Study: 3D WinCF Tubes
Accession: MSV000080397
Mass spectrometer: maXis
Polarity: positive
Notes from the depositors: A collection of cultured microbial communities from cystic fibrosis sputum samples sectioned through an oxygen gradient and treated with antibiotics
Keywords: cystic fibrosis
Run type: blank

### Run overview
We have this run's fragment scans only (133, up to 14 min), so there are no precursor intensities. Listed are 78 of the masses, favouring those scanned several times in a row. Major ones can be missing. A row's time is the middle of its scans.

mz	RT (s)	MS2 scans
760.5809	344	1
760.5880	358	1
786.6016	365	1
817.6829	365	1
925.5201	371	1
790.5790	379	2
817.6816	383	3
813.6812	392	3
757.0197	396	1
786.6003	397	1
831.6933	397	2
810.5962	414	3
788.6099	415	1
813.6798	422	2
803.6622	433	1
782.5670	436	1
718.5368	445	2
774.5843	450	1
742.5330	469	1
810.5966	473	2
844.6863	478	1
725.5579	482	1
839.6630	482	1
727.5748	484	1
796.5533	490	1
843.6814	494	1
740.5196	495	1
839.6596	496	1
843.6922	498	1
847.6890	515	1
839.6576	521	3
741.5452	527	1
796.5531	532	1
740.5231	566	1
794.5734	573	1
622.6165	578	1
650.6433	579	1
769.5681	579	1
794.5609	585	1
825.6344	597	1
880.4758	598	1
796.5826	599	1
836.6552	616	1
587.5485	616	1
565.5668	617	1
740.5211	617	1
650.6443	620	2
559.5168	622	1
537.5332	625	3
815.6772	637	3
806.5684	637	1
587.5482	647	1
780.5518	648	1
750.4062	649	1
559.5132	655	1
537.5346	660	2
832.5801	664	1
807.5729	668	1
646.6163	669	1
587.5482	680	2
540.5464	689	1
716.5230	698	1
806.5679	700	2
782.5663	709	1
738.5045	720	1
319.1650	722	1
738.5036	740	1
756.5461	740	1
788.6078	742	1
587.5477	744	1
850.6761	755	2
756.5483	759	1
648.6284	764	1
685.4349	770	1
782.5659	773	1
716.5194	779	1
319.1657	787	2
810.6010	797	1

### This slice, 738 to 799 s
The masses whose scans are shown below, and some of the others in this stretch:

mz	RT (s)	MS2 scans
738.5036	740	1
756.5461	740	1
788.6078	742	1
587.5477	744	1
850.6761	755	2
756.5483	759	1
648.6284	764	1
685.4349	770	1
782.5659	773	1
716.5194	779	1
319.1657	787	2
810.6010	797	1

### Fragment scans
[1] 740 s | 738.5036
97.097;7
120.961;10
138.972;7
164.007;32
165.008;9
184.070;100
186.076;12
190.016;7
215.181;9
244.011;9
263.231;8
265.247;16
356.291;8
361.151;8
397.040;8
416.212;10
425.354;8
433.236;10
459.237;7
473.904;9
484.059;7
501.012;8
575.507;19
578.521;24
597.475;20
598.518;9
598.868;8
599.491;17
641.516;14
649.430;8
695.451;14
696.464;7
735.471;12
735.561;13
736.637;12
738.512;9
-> Tentative composition C39H74NNaO8P+. Class: Glycerophospholipids.
Peaks: 164.007 C2H8NNaO4P+ | 265.247 C16H34NaO+ | 433.236 C21H38O7P+ | 598.518 C37H69NNaO3+

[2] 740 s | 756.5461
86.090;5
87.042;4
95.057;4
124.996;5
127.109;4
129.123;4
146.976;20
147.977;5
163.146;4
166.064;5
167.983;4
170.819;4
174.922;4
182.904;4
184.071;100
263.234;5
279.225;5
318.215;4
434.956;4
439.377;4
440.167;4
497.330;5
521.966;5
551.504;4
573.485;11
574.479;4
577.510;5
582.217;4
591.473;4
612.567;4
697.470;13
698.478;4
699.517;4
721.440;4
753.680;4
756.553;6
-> A weak lead: PC 34:2;O, C42H80NO9P, [M+H-H2O]+. This scan alone may not settle the call.
Peaks: 166.064 C12H8N+ | 263.234 C18H31O+ | 573.485 C37H65O4+ | 574.479 C36H64NO4+ | 612.567 C41H74NO2+ | 698.478 C38H69NO8P+ (C4H10 lost) | 756.553 C42H79NO8P+ (precursor)

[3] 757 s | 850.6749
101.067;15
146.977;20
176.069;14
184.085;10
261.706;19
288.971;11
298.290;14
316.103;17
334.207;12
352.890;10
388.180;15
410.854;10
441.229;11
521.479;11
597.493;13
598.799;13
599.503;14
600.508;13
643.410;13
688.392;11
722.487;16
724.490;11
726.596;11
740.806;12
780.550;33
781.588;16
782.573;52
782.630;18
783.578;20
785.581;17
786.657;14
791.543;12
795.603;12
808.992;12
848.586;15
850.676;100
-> Composition C48H93NNaO9+; not identified further. This ion alone may not settle the call. Much of the strong signal is not assigned to this ion.

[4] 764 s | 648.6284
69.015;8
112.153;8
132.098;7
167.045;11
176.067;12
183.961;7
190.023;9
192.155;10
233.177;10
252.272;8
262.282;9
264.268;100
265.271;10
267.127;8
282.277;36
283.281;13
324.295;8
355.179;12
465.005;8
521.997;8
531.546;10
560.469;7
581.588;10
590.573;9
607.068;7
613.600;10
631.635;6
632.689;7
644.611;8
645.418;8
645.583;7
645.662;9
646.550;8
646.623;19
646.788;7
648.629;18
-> Lipid: Cer 18:1;O2/24:1 (C42H81NO3, [M+H]+). Double-bond positions are not determined.
Peaks: 264.268 C18H34N+ | 282.277 C18H36NO+ | 531.546 C37H71O+ | 648.629 C42H82NO3+ (precursor)

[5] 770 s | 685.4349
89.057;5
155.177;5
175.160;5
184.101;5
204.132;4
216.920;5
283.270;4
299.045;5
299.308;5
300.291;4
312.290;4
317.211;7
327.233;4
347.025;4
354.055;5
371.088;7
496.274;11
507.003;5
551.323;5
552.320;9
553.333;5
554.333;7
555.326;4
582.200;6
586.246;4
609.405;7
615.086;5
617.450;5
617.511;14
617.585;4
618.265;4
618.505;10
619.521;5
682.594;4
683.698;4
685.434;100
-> Composition C42H63NaO4P+; not identified further. This ion alone may not settle the call.

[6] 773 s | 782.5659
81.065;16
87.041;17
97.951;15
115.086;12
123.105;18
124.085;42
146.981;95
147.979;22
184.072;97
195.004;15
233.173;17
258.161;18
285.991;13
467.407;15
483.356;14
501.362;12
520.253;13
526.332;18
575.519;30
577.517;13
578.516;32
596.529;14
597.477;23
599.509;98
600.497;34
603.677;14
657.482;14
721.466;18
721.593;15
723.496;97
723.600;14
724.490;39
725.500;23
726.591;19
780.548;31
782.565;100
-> Tentative composition C42H82NNaO8P+. Class: Glycerophospholipids.
Peaks: 147.979 C3H3NO4P+ | 233.173 C12H25O4+ | 578.516 C36H68NO4+ | 599.509 C34H73NaO4P+ | 600.497 C36H67NNaO4+ | 723.496 C39H73NaO8P+ (C3H9N lost) | 724.490 C38H72NNaO8P+ (C4H10 lost) | 782.565 C42H82NNaO8P+ (precursor)

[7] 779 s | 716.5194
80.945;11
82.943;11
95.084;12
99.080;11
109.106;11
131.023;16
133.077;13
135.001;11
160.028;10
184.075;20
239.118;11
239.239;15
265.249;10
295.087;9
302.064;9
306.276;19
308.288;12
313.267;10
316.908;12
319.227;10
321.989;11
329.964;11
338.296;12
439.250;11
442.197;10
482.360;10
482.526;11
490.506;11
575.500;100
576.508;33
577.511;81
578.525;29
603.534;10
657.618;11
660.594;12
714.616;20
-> Tentative composition C39H75NO8P+. Class: Glycerophospholipids.
Peaks: 95.084 C7H11+ | 99.080 C6H11O+ | 306.276 C20H36NO+ | 319.227 C20H31O3+ | 482.360 C24H53NO6P+ | 482.526 C32H68NO+ | 575.500 C37H67O4+ | 576.508 C33H71NO4P+

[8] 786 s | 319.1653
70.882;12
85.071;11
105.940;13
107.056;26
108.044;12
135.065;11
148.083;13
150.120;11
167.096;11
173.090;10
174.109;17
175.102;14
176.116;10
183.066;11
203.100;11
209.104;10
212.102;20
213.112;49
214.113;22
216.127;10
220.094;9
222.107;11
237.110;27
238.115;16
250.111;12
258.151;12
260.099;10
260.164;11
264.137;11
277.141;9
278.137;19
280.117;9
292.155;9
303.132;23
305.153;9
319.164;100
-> Candidate ion formulas, none certain: C17H23N2O4+, score 0.59. Under C17H23N2O4+: assigned product ions: 303.132 C16H19N2O4+, 292.155 C16H22NO4+, 278.137 C15H20NO4+, 277.141 C16H21O4+, 260.164 C16H22NO2+, 237.110 C13H17O4+, 213.112 C11H17O4+, 183.066 C9H11O4+, 135.065 C5H11O4+, 108.044 C6H6NO+. Losses from the precursor: HCN to 292.155.

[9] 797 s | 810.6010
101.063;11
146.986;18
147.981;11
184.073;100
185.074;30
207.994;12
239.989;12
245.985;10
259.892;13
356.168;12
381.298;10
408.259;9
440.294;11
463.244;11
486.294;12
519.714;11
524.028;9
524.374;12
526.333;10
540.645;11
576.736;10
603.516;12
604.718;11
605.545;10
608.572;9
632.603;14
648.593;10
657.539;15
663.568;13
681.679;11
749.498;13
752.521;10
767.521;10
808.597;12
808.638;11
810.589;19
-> Likely the lipid PC 38:4 (C46H84NO8P, [M+H]+).
Peaks: 239.989 C5H7NO8P+ | 381.298 C23H41O4+ | 463.244 C22H40O8P+ | 486.294 C25H45NO6P+ | 608.572 C42H74NO+ | 648.593 C41H78NO4+ | 752.521 C42H75NO8P+ (C4H10 lost) | 810.589 C46H85NO8P+ (precursor)

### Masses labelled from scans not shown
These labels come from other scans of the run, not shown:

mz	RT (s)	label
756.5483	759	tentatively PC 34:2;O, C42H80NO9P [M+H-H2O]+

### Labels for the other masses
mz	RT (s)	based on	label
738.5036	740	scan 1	tentatively C39H74NNaO8P+
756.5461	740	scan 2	tentatively PC 34:2;O, C42H80NO9P [M+H-H2O]+
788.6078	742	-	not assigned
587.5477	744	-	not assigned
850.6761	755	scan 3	probably C48H93NNaO9+ (the spectrum may be mixed)
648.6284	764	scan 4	Cer 18:1;O2/24:1, C42H81NO3 [M+H]+
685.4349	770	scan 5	probably C42H63NaO4P+
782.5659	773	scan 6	tentatively C42H82NNaO8P+
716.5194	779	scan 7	tentatively C39H75NO8P+
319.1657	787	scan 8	not assigned
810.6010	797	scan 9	likely PC 38:4, C46H84NO8P [M+H]+